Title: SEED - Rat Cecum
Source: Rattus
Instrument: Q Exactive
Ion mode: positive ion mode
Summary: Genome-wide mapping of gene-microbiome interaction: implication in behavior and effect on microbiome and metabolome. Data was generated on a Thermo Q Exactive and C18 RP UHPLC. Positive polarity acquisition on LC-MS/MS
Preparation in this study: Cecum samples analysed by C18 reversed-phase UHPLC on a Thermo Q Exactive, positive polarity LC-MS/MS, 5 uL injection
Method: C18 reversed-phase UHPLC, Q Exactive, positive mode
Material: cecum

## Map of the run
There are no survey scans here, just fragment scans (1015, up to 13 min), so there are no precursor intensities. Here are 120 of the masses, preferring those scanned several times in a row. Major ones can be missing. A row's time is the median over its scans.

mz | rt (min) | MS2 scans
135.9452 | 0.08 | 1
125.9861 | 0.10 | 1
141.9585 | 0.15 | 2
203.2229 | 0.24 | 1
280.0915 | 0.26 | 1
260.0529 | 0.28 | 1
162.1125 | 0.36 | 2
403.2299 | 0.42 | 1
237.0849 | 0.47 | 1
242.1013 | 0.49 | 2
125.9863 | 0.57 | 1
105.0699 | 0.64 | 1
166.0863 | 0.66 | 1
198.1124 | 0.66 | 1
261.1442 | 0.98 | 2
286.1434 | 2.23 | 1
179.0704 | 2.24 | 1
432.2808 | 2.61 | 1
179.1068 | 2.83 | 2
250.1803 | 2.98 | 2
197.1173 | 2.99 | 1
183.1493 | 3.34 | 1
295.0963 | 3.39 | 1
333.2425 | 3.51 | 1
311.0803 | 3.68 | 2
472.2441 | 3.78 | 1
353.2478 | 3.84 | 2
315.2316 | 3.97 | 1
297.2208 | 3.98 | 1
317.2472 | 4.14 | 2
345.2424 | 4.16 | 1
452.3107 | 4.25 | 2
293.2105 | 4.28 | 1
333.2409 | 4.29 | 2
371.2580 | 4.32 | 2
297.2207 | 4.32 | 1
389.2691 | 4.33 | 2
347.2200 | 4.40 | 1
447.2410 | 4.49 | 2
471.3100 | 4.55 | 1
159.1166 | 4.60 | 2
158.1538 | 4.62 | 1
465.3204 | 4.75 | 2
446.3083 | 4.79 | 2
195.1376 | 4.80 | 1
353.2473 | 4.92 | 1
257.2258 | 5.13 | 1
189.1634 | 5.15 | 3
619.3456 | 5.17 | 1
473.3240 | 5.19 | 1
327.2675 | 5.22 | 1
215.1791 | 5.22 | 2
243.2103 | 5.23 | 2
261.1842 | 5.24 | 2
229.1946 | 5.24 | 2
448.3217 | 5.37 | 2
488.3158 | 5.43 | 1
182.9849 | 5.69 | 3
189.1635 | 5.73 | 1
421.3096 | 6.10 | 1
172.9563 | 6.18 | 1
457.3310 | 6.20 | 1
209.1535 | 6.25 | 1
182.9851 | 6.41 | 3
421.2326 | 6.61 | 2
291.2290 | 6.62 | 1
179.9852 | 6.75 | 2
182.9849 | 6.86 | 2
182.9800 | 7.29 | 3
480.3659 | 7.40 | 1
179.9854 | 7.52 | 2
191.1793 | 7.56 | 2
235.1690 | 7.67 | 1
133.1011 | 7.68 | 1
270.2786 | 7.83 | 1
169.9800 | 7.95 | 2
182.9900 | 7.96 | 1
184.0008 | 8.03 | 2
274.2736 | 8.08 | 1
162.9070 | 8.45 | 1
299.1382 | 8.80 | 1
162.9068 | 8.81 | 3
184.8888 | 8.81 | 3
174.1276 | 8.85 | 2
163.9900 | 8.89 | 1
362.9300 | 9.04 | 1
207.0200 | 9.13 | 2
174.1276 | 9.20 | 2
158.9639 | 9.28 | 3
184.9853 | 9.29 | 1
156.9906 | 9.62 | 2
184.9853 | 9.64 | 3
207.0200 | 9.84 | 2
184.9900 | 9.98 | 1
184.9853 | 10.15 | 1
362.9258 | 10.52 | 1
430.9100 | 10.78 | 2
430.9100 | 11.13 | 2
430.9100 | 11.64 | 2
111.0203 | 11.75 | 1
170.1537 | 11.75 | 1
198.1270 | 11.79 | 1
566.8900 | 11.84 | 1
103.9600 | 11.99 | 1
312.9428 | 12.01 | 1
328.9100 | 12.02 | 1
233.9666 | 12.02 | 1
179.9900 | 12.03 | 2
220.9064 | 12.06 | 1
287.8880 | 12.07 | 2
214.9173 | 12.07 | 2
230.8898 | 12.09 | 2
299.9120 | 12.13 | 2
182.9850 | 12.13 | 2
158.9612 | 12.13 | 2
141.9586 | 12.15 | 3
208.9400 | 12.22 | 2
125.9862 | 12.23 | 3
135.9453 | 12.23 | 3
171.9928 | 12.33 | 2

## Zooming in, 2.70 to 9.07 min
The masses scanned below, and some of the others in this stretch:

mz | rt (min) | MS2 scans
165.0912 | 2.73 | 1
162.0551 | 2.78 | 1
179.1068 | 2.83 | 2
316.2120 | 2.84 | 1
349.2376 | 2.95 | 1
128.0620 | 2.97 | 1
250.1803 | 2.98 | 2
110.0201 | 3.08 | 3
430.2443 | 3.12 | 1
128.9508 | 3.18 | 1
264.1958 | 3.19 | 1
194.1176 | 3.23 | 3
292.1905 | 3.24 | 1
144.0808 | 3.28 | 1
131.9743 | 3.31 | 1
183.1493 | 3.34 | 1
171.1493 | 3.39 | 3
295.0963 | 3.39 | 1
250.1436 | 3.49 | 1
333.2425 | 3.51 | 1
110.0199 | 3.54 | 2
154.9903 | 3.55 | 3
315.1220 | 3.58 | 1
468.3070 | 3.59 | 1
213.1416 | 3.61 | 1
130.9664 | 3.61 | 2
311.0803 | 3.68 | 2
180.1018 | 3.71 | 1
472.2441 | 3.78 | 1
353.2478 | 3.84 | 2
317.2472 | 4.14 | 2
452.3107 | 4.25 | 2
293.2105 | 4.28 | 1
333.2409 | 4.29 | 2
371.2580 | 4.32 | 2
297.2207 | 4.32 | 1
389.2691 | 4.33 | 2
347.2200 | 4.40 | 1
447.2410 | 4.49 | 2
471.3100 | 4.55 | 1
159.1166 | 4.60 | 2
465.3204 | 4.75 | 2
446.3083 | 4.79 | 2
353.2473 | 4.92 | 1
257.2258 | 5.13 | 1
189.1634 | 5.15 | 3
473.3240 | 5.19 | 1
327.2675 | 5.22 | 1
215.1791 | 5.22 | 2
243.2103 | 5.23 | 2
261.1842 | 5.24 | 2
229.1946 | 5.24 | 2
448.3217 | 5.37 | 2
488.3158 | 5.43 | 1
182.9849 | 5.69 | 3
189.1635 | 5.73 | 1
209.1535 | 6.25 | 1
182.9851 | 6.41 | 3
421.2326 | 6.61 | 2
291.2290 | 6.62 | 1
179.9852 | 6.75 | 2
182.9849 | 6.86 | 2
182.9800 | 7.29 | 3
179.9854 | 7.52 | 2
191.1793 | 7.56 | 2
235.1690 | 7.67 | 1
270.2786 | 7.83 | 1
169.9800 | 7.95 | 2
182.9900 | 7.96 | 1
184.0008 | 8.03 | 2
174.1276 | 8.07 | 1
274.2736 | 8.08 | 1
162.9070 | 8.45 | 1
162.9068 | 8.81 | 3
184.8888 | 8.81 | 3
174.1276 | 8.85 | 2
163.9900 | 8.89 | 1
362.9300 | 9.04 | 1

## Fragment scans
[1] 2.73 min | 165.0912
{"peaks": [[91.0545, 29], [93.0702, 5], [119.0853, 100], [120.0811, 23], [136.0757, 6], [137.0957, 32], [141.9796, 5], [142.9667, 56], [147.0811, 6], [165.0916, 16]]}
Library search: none. No formula scored well. Losses from the precursor: CO to 137.0957, CH2O2 to 119.0853. By mass alone: 137.0957 C9H13O+, 136.0757 C8H10NO+, 120.0811 C8H10N+, 119.0853 C9H11+, 91.0545 C7H7+. Commonly read as 120.0811 (phenylalanine immonium), 91.0545 (benzyl or tropylium), though other structures fit.

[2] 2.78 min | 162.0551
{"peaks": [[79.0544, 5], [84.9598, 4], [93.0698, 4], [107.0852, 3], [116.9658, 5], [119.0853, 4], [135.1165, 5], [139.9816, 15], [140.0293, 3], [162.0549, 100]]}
Ion formula C9H8NO2+; adduct and structure open. This scan alone may not settle the call.

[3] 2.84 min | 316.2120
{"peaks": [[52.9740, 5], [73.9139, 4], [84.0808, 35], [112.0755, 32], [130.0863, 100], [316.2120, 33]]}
Ion C16H30NO5+, likely [M+H]+ of C16H29NO5; structure open. Confidence 0.73.
Fragment ions:
  m/z 84.0808 C5H10N+
  m/z 112.0755 C6H10NO+
  m/z 130.0863 C6H12NO2+
  m/z 316.2120 precursor

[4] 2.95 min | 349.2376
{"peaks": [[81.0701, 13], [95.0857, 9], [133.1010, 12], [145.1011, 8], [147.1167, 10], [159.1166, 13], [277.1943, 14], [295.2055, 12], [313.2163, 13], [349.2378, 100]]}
Ion C21H33O4+, likely [M+H]+ of C21H32O4; structure open. Confidence 0.79.
Possible structures (probability):
  17alpha,21-Dihydroxypregnenolone, CC12CCC(O)CC1=CCC1C2CCC2(C)C1CCC2(O)C(=O)CO as [M+H]+, p=23%
  CC12CCC(O)CC1CCC1C2C(O)CC2(C)C1CCC2(O)C(=O)CO as [M+H-H2O]+, p=8%
  3b,15b,17a-Trihydroxy-pregnenone, CC(=O)C1(O)CC(O)C2C3CC=C4CC(O)CCC4(C)C3CCC21C as [M+H]+, p=5%
  16alpha,17alpha-dihydroxypregnenolone, CC(=O)C1(O)C(O)CC2C3CC=C4CC(O)CCC4(C)C3CCC21C as [M+H]+, p=5%
  something else, p=59%
Fragment ions:
  m/z 81.0701 C6H9+
  m/z 95.0857 C7H11+
  m/z 133.1010 C10H13+
  m/z 145.1011 C11H13+
  m/z 147.1167 C11H15+
  m/z 159.1166 C12H15+
  m/z 277.1943 C21H25+
  m/z 295.2055 C21H27O+ (loss of 3 H2O)
  m/z 313.2163 C21H29O2+ (loss of 2 H2O)
  m/z 349.2378 precursor

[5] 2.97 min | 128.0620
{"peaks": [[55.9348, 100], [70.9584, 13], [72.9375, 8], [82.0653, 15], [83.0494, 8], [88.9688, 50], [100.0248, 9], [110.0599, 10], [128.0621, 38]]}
Likely inorganic or metal-containing ion. This scan alone may not settle the call. Confidence 0.78.

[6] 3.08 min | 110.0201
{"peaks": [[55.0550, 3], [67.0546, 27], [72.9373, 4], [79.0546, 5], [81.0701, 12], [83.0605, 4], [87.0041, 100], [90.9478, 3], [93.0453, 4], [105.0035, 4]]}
Likely inorganic or metal-containing ion. This scan alone may not settle the call. Confidence 0.90.

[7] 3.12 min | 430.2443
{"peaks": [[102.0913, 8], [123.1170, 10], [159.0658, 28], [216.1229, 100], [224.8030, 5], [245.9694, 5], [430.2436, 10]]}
Likely COC(=O)CCC(=O)OCCN1C(C)(C)CC(OC(=O)CCC(=O)OC)CC1(C)C (C21H35NO8, [M+H]+). Confidence 0.76.
Possible structures for C21H35NO8 [M+H]+ (probability):
  COC(=O)CCC(=O)OCCN1C(C)(C)CC(OC(=O)CCC(=O)OC)CC1(C)C, p=76%
  something else, p=24%
Fragment ions:
  m/z 102.0913 C5H12NO+
  m/z 123.1170 C9H15+
  m/z 159.0658 C7H11O4+ (*CCOC(=O)CCC(=O)OC)
  m/z 216.1229 C10H18NO4+
  m/z 430.2436 precursor

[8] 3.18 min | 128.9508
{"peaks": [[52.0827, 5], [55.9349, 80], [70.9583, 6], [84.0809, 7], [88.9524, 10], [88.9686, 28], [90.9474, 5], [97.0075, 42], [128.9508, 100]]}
Likely inorganic or metal-containing ion. Confidence 0.80.

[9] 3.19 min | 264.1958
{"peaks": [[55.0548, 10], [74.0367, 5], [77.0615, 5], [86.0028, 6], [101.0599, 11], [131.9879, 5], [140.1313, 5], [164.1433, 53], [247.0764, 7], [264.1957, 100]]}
Tentative composition C16H26NO2+. Confidence 0.74.
Fragment ions:
  m/z 55.0548 C4H7+
  m/z 101.0599 C5H9O2+
  m/z 164.1433 C11H18N+
  m/z 264.1957 precursor

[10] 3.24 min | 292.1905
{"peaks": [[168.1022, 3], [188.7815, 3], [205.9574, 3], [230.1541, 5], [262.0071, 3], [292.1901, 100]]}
Ion C17H26NO3+, likely [M+H]+ of C17H25NO3; structure open.

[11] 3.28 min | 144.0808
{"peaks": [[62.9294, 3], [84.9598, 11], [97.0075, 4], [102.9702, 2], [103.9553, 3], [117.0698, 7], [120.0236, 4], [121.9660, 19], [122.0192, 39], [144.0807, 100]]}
Ion formula C10H10N+; adduct and structure open. May be an in-source fragment.

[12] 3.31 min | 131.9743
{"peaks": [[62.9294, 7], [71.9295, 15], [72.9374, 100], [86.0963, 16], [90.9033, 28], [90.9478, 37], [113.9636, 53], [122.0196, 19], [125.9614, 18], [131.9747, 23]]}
Likely inorganic or metal-containing ion. Confidence 0.80.

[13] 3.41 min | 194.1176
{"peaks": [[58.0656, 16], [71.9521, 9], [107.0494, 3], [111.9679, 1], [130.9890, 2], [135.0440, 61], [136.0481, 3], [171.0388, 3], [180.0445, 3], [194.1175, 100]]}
Tentatively (4-carboxyphenyl)methyl-trimethylazanium, C[N+](C)(C)Cc1ccc(C(=O)O)cc1 (C11H16NO2, [M]+). Confidence 0.56.
Possible structures for C11H16NO2 [M]+ (probability):
  (4-carboxyphenyl)methyl-trimethylazanium, C[N+](C)(C)Cc1ccc(C(=O)O)cc1, p=56%
  (3-carboxyphenyl)methyl-trimethylazanium, C[N+](C)(C)Cc1cccc(C(=O)O)c1, p=6%
  something else, p=38%
Fragment ions:
  m/z 58.0656 C3H8N+
  m/z 107.0494 C7H7O+ (loss of C4H9NO)
  m/z 135.0440 C8H7O2+ (loss of C3H9N)
  m/z 194.1175 precursor

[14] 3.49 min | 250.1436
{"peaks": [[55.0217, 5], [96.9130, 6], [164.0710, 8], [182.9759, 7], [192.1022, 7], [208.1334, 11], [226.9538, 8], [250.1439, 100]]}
Ion formula C14H20NO3+; adduct and structure open.

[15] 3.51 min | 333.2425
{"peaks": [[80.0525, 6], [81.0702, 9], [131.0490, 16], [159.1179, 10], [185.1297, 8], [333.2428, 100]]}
Ion C21H33O3+, likely [M+H]+ of C21H32O3; structure open. Confidence 0.73.
Possible structures for C21H32O3 [M+H]+ (probability):
  17alpha-hydroxypregnenolone, CC(=O)C1(O)CCC2C3CC=C4CC(O)CCC4(C)C3CCC21C, p=32%
  21-Hydroxypregnenolone, CC12CCC(O)CC1=CCC1C2CCC2(C)C(C(=O)CO)CCC12, p=9%
  CC(C)=CCCC(C)C1C2=C(C(=O)OC2)C2CC2CC(C)CC1O, p=5%
  something else, p=54%
Fragment ions:
  m/z 81.0702 C6H9+
  m/z 131.0490 C9H7O+
  m/z 333.2428 precursor

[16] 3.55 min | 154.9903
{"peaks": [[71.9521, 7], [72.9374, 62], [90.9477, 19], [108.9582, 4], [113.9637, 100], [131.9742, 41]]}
Likely inorganic or metal-containing ion. Confidence 0.80.

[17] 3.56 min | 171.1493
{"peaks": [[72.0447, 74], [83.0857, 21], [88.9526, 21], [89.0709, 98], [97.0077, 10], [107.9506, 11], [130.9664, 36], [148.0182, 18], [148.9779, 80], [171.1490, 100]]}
Tentatively 3-Cyclohexyl-1,1-dimethylurea, CN(C)C(=O)NC1CCCCC1 (C9H18N2O, [M+H]+). Confidence 0.59.
Possible structures for C9H18N2O [M+H]+ (probability):
  3-Cyclohexyl-1,1-dimethylurea, CN(C)C(=O)NC1CCCCC1, p=59%
  something else, p=41%
Fragment ions:
  m/z 72.0447 C3H6NO+ (loss of C6H13N)
  m/z 83.0857 C6H11+ (loss of C3H8N2O)
  m/z 89.0709 C3H9N2O+ (loss of C6H10)
  m/z 171.1490 precursor

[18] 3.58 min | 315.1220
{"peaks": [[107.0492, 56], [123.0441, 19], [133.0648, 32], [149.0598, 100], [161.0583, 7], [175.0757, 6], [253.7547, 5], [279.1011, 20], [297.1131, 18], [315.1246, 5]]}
Ion C18H19O5+, likely [M+H]+ of C18H18O5; structure open. Confidence 0.99. Class: Furanoid lignans.
Possible structures for C18H18O5 [M+H]+ (probability):
  4-Hydroxyenterolactone, O=C1OCC(Cc2cccc(O)c2)C1Cc1ccc(O)c(O)c1, p=23%
  4'-Hydroxyenterolactone, O=C1OCC(Cc2ccc(O)c(O)c2)C1Cc1cccc(O)c1, p=20%
  5-Hydroxyenterolactone, O=C1OCC(Cc2cccc(O)c2)C1Cc1cc(O)cc(O)c1, p=6%
  2'-Hydroxyenterolactone, O=C1OCC(Cc2cccc(O)c2O)C1Cc1cccc(O)c1, p=5%
  something else, p=46%
Fragment ions:
  m/z 107.0492 C7H7O+
  m/z 123.0441 C7H7O2+
  m/z 133.0648 C9H9O+
  m/z 149.0598 C9H9O2+
  m/z 175.0757 C11H11O2+
  m/z 279.1011 C18H15O3+ (loss of 2 H2O)
  m/z 297.1131 C18H17O4+ (loss of H2O)
  m/z 315.1246 precursor

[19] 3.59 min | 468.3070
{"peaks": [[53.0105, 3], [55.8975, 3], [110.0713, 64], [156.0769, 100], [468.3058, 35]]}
Ion formula C24H42N3O6+; adduct and structure open. Confidence 0.93. Class: Carboxylic acids and derivatives. This scan alone may not settle the call.
Fragment ions:
  m/z 110.0713 C5H8N3+
  m/z 156.0769 C6H10N3O2+
  m/z 468.3058 precursor

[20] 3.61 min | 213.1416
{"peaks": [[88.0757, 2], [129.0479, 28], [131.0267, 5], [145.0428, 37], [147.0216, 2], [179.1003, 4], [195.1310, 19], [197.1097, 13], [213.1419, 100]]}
Likely inorganic or metal-containing ion. This scan alone may not settle the call. Confidence 0.78.

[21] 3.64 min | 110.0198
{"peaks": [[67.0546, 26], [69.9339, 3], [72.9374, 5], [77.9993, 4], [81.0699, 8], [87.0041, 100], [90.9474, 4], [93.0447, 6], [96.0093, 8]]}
Likely inorganic or metal-containing ion. This scan alone may not settle the call. Confidence 0.90.

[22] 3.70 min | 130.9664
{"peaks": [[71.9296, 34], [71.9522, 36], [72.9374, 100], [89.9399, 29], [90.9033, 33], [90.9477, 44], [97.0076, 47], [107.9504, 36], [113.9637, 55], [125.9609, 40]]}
Likely inorganic or metal-containing ion. Confidence 0.80.

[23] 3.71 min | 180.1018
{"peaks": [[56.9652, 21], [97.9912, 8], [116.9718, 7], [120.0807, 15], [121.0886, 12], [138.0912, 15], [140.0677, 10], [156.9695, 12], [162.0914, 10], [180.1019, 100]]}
Ion formula C10H14NO2+; adduct and structure open.

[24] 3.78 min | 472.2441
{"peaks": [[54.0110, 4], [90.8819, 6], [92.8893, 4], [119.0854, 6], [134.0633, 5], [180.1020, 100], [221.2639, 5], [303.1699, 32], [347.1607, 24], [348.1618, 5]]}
Tentative composition C25H34N3O6+. Confidence 0.58.
Fragment ions:
  m/z 119.0854 C9H11+
  m/z 180.1020 C10H14NO2+
  m/z 303.1699 C17H23N2O3+
  m/z 347.1607 C18H23N2O5+

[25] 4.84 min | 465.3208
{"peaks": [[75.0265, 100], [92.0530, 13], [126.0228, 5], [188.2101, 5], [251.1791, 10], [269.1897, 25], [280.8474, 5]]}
Ion formula C27H45O6+; adduct and structure open. This scan alone may not settle the call. Much of the strong signal is not assigned to this ion.

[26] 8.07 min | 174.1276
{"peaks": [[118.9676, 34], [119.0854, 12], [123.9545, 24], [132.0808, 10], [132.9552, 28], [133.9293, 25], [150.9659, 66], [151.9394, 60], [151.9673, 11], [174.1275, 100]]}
Likely inorganic or metal-containing ion. Confidence 0.80.

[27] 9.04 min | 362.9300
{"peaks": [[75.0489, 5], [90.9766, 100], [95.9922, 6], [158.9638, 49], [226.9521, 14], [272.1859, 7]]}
Likely salt cluster ion. Confidence 0.97.

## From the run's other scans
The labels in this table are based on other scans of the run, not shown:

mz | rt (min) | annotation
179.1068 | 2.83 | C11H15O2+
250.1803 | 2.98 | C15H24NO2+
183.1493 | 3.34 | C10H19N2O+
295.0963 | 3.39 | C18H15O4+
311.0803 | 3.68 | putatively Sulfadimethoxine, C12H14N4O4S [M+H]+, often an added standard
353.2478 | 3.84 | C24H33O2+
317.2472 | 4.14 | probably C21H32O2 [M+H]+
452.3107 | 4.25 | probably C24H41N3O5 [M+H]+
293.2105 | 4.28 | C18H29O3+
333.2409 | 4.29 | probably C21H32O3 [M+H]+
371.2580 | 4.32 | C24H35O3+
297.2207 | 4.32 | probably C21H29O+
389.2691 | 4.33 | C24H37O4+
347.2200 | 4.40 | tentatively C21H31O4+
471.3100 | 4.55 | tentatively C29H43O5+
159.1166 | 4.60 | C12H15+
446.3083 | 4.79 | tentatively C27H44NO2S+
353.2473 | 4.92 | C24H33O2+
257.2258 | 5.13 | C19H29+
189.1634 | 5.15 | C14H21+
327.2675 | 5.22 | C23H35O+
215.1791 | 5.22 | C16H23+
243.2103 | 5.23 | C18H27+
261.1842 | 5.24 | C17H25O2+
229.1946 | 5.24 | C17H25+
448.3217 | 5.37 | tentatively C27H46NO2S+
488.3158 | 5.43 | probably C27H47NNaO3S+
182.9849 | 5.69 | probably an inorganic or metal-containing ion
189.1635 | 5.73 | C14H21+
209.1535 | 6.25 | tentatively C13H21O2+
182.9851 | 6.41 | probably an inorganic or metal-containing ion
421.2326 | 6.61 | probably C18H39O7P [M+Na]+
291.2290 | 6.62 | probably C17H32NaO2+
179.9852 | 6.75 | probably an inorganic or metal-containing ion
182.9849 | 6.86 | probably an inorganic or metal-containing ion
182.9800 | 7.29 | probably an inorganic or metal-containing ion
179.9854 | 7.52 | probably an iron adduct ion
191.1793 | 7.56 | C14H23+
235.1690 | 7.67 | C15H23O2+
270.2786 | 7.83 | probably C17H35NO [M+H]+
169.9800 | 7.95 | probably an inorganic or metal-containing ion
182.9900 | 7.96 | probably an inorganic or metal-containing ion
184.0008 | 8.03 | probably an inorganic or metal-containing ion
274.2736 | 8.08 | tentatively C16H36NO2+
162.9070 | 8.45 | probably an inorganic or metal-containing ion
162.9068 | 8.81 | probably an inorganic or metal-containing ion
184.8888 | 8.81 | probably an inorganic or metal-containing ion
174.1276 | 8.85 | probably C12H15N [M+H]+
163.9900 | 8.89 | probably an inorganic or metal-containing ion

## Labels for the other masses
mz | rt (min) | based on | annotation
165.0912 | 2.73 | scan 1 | no label
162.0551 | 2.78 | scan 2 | probably C9H8NO2+
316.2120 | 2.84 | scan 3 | probably C16H29NO5 [M+H]+
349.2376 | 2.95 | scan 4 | probably C21H32O4 [M+H]+
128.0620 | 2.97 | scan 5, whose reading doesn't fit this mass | no label
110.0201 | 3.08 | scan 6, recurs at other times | probably an inorganic or metal-containing ion (perhaps background, or a peak's tail)
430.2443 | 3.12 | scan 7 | likely COC(=O)CCC(=O)OCCN1C(C)(C)CC(OC(=O)CCC(=O)OC)CC1(C)C, C21H35NO8 [M+H]+, usually a lab contaminant
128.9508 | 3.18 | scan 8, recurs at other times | probably an inorganic or metal-containing ion (perhaps background, or a peak's tail)
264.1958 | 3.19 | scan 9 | tentatively C16H26NO2+
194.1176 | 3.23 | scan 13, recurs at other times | tentatively (4-carboxyphenyl)methyl-trimethylazanium, C11H16NO2 [M]+, usually a lab contaminant (perhaps background, or a peak's tail)
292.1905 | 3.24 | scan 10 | probably C17H25NO3 [M+H]+
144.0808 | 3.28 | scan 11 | probably C10H10N+
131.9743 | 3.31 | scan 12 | probably an inorganic or metal-containing ion
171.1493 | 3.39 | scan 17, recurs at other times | tentatively 3-Cyclohexyl-1,1-dimethylurea, C9H18N2O [M+H]+ (perhaps background, or a peak's tail)
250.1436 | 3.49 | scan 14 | probably C14H20NO3+
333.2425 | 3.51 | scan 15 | probably C21H32O3 [M+H]+
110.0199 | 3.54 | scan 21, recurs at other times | probably an inorganic or metal-containing ion (perhaps background, or a peak's tail)
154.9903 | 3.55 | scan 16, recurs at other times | probably an inorganic or metal-containing ion (perhaps background, or a peak's tail)
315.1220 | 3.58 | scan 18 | probably C18H18O5 [M+H]+
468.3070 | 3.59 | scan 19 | probably C24H42N3O6+
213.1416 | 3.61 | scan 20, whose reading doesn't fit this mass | no label
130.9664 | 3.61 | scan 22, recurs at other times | probably an inorganic or metal-containing ion (perhaps background, or a peak's tail)
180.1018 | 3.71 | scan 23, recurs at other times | probably C10H14NO2+ (perhaps background, or a peak's tail)
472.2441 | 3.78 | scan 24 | tentatively C25H34N3O6+
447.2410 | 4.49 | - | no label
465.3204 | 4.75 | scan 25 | probably C27H45O6+ (the spectrum may be mixed)
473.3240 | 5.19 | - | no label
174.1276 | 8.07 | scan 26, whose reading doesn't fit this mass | no label
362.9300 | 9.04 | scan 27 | probably a salt cluster ion